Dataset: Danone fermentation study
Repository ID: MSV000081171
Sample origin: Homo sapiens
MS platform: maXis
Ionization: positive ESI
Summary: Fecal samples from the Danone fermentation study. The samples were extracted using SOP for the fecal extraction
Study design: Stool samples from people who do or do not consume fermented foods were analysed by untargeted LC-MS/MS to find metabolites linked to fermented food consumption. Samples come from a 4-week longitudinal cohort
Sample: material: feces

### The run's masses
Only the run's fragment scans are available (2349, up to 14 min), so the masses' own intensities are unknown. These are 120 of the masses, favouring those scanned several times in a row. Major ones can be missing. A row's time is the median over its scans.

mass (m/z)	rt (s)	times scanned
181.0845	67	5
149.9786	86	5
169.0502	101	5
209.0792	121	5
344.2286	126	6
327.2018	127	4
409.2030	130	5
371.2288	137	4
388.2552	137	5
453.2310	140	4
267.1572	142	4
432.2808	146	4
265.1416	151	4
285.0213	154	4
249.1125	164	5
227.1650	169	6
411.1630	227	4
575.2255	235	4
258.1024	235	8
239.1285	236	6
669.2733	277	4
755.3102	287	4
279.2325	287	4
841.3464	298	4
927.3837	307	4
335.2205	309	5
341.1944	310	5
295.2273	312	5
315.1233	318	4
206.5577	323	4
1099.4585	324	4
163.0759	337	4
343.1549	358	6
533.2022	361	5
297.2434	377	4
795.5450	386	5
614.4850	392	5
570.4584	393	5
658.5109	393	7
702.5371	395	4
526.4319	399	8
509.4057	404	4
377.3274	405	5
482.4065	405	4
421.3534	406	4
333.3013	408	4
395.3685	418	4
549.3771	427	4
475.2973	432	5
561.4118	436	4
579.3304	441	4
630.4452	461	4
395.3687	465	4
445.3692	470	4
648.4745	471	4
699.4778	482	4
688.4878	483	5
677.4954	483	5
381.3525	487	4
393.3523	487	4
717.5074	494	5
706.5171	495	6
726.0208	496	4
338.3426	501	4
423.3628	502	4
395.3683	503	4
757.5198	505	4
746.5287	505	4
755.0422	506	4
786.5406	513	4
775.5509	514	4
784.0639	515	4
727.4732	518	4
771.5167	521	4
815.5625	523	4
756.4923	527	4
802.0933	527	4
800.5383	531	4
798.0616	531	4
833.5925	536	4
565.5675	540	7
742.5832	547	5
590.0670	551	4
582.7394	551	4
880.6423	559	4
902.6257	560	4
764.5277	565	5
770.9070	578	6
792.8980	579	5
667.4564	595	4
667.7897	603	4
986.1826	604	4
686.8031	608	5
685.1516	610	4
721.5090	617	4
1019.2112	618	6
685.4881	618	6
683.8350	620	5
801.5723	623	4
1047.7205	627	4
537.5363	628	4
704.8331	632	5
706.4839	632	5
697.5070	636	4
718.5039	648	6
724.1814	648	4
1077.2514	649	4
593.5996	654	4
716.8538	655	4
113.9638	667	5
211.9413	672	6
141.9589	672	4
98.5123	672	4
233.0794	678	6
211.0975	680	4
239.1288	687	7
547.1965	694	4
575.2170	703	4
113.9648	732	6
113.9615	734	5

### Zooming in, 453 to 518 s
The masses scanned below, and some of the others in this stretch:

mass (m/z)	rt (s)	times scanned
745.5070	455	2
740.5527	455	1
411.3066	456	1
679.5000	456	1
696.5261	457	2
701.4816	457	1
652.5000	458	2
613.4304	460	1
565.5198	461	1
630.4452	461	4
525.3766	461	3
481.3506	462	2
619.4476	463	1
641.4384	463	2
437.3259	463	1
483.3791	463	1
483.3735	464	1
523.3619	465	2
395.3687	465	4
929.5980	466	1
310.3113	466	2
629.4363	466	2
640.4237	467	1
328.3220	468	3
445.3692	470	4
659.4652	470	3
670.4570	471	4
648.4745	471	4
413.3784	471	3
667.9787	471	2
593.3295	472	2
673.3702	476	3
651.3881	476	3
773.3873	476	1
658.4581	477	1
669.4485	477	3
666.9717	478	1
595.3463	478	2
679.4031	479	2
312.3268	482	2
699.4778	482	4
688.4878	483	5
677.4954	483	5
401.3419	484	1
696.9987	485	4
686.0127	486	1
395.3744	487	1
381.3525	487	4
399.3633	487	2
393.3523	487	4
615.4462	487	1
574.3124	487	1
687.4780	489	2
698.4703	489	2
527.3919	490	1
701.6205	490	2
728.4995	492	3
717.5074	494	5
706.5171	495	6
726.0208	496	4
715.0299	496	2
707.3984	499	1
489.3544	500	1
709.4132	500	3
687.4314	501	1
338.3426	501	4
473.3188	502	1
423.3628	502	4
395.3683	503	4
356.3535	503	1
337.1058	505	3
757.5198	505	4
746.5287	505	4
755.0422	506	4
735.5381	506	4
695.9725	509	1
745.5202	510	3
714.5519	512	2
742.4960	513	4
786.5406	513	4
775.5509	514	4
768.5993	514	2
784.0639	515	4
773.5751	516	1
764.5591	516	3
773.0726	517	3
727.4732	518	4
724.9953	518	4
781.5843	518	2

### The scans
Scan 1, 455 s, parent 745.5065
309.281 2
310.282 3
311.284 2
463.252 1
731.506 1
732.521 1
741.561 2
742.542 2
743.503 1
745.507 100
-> Ion formula probably C38H74NaO12+. A better scan would help confirm this.

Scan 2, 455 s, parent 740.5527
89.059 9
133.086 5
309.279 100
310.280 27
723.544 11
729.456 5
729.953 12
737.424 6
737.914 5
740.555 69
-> Assigned ions: 309.279 C20H37O2+, 89.059 C4H9O2+. Ion formula probably C38H78NO12+. Estimated probability 0.57.

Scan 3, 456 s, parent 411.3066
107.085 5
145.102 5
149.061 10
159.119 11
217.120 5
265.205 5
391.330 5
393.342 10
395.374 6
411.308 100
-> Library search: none. No confident formula. By mass alone: 145.102 C11H13+, 107.085 C8H11+.

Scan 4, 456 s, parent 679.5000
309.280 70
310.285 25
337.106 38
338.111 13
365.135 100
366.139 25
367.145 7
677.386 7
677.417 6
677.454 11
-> Ion formula probably C36H71O11+. Another ion of the same compound would help confirm this.

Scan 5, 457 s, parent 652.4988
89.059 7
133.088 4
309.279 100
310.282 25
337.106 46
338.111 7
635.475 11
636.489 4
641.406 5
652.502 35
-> Peaks explained: 635.475 C34H67O10+, 309.279 C20H37O2+. [M+NH4]+ of C34H66O10; a weak lead is CCCCCCCCC=CCCCCCCCC(=O)OCCOCCOCCOCCOCCOCCOCCOCCO or something close to it. Estimated probability 0.57. Likely class: Fatty Acyls.

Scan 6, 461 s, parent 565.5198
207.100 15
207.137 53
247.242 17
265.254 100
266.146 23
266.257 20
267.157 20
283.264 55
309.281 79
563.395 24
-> Peaks explained: 283.264 C18H35O2+, 247.242 C18H31+, 207.137 C13H19O2+. Composition C36H69O4+; not identified further.

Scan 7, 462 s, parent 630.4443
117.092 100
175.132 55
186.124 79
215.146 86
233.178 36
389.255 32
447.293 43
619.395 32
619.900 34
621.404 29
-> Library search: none. No confident formula. By mass alone: 117.092 C6H13O2+.

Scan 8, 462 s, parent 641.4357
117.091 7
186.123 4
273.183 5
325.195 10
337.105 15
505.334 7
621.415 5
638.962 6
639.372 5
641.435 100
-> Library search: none. No confident formula. By mass alone: 117.091 C6H13O2+.

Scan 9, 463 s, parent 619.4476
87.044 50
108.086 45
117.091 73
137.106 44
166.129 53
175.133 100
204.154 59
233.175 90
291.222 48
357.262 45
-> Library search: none. No confident formula. By mass alone: 117.091 C6H13O2+, 87.044 C4H7O2+.

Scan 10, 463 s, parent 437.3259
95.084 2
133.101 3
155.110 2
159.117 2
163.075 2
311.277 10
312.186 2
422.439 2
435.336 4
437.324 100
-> Ion formula probably C26H45O5+. A better scan would help confirm this.

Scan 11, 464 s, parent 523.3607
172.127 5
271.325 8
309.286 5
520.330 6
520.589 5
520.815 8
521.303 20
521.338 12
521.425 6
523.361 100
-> Ion formula probably C30H51O7+. A better scan would help confirm this.

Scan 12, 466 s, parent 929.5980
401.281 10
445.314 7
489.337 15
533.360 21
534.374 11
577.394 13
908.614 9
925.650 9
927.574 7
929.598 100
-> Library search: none. No confident formula.

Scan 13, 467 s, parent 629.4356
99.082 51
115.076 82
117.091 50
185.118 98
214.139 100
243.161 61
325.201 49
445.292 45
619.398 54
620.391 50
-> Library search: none. No confident formula. By mass alone: 117.091 C6H13O2+, 115.076 C6H11O2+.

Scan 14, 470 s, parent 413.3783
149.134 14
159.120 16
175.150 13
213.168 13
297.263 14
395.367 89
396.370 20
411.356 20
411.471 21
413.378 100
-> Composition C29H49O+; not identified further.

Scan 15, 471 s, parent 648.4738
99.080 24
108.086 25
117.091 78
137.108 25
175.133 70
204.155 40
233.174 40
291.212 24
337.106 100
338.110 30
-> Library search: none. No confident formula.

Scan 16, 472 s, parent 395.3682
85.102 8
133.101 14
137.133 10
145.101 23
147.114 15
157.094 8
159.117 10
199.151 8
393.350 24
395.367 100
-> Fragment formulas: 159.117 C12H15+, 145.101 C11H13+, 137.133 C10H17+, 133.101 C10H13+. Ion formula probably C29H47+.

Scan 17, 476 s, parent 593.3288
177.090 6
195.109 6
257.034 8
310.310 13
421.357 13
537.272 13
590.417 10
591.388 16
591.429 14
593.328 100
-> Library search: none. No confident formula.

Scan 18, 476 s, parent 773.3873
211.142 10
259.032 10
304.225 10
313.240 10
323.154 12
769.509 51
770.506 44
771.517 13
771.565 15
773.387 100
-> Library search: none. No confident formula.

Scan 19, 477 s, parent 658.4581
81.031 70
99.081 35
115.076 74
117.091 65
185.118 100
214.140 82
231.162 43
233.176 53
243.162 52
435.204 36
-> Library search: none. No confident formula. By mass alone: 117.091 C6H13O2+, 115.076 C6H11O2+.

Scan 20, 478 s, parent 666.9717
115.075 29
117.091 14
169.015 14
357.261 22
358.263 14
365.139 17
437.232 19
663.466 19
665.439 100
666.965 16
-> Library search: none. No confident formula. By mass alone: 117.091 C6H13O2+.

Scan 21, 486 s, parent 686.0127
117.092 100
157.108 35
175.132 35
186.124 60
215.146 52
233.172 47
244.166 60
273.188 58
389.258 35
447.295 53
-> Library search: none. No confident formula.

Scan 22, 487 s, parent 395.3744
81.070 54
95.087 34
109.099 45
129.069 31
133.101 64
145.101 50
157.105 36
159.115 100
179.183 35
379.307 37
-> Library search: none. No confident formula. By mass alone: 145.101 C11H13+, 133.101 C10H13+, 129.069 C10H9+, 81.070 C6H9+.

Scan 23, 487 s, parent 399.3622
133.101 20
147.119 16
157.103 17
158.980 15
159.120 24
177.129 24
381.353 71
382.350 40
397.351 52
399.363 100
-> Assigned ions: 381.353 C28H45+, 133.101 C10H13+. Composition C28H47O+; not identified further.

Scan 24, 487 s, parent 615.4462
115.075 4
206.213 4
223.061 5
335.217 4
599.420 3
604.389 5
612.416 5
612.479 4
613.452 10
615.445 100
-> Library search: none. No confident formula.

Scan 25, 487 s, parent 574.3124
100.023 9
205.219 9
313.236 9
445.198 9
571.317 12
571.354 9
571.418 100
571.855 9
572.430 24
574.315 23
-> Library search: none. No confident formula.

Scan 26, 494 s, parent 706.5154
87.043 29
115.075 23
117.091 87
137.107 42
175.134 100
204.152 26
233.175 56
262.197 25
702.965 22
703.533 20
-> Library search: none. No confident formula. By mass alone: 137.107 C8H13N2+, 117.091 C6H13O2+, 87.043 C4H7O2+.

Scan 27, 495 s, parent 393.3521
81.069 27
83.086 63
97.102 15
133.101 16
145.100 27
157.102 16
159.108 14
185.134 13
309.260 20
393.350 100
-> Fragments: 133.101 C10H13+, 97.102 C7H13+, 83.086 C6H11+, 81.069 C6H9+. Ion formula probably C29H45+.

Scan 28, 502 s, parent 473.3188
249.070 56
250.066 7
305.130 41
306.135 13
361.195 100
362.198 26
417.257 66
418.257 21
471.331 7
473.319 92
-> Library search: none. Ranked ion formulas (unconfirmed): C28H45N2O2S+, score 0.16. Precursor loses C4H8 to 417.257.

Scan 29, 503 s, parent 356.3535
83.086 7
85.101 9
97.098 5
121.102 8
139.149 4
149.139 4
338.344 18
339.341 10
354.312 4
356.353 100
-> Composition C22H46NO2+; not identified further. A better scan would help confirm this.

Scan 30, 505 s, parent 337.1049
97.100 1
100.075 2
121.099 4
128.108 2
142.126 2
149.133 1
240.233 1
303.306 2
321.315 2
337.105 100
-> Ion formula probably C18H18NaO5+.

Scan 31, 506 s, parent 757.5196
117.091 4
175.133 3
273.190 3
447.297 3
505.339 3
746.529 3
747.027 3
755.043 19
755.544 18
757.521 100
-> Ion formula probably C41H75NO9P+. The selected precursor is its M+1 isotope peak.

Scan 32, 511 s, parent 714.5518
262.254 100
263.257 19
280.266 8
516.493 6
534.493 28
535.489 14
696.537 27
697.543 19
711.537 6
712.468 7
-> Composition C40H76NO9+; not identified further. A better scan would help confirm this.

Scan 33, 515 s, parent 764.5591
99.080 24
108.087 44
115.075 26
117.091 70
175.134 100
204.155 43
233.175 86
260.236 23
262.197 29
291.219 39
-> Ion formula probably C44H79NO7P+. A better scan would help confirm this.

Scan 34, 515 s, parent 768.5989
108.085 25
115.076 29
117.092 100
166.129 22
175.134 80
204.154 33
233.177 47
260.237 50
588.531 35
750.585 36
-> Assigned product ions: 750.585 C44H80NO8+, 260.237 C18H30N+, 117.092 C6H13O2+, 115.076 C6H11O2+. A weak lead: HexCer 38:3;O3, C44H81NO9, [M+H]+. Estimated probability 0.75.

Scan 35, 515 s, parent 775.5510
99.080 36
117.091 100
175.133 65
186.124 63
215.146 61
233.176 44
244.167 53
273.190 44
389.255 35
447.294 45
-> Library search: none. No confident formula. By mass alone: 117.091 C6H13O2+.

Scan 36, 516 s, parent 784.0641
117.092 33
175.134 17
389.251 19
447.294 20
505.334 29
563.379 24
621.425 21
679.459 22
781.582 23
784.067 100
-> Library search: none. No confident formula.

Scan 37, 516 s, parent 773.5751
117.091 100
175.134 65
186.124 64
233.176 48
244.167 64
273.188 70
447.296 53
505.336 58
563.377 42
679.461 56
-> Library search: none. No confident formula.

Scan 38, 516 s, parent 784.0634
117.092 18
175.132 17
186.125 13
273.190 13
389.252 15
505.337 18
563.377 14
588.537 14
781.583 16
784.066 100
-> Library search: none. No confident formula. By mass alone: 117.092 C6H13O2+.

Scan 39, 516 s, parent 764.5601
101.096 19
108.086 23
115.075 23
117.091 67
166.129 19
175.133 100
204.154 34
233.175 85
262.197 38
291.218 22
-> A weak lead: PC 36:4, C44H80NO8P, [M+H-H2O]+. A better scan would help confirm this. Estimated probability 0.68.

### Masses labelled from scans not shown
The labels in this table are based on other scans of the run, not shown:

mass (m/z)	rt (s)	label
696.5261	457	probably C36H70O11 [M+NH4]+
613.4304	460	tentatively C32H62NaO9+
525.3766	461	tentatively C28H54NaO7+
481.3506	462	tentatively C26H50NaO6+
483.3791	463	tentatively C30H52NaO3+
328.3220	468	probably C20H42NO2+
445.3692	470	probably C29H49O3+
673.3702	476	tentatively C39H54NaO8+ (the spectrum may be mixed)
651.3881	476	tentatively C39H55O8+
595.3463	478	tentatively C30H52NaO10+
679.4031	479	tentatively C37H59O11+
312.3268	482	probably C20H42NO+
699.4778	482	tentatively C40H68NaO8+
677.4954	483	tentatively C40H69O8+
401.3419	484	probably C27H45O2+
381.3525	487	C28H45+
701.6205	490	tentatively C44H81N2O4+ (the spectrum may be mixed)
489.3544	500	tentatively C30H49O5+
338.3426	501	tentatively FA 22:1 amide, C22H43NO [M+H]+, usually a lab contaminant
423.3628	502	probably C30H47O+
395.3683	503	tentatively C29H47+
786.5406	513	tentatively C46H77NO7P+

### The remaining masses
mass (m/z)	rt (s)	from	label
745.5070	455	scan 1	tentatively C38H74NaO12+
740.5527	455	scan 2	tentatively C38H78NO12+
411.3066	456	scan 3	no label
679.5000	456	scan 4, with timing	probably [M+H]+ of the molecule that gives 696.5261 (C36H70O11)
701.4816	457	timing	probably [M+Na]+ of the molecule that gives 696.5261 (C36H70O11)
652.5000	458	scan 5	tentatively CCCCCCCCC=CCCCCCCCC(=O)OCCOCCOCCOCCOCCOCCOCCOCCO or an isomer, C34H66O10 [M+NH4]+, usually a lab contaminant
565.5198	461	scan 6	probably C36H69O4+
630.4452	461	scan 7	no label
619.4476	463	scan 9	no label
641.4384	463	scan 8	no label
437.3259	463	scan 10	tentatively C26H45O5+
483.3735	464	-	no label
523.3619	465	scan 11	tentatively C30H51O7+
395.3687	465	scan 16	tentatively C29H47+
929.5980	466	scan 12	no label
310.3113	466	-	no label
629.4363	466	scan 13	no label
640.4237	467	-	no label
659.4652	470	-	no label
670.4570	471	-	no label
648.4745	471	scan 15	no label
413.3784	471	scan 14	probably C29H49O+
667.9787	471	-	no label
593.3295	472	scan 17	no label
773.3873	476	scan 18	no label
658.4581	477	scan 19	no label
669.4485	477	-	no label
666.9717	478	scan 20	no label
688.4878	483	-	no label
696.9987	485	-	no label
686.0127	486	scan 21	no label
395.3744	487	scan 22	no label
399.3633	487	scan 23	probably C28H47O+
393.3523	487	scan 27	tentatively C29H45+
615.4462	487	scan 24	no label
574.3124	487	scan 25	no label
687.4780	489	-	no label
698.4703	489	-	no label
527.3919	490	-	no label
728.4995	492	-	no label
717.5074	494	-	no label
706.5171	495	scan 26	no label
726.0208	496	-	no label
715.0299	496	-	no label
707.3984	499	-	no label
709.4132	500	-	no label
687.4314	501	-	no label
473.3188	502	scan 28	no label
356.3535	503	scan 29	probably C22H46NO2+
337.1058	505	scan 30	tentatively C18H18NaO5+
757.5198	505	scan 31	perhaps an isotope peak of C41H75NO9P+
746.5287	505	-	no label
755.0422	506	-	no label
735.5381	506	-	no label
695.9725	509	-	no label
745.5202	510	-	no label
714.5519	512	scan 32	probably C40H76NO9+
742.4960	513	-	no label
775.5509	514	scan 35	no label
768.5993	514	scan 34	tentatively HexCer 38:3;O3, C44H81NO9 [M+H]+
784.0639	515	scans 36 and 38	no label
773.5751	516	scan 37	no label
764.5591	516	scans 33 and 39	tentatively PC 36:4, C44H80NO8P [M+H-H2O]+
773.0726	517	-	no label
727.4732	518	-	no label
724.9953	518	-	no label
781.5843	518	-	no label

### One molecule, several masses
- At 457 s, 3 masses probably come from one molecule, C36H70O11: 696.5261 [M+NH4]+, 679.5000 [M+H]+ and 701.4816 [M+Na]+.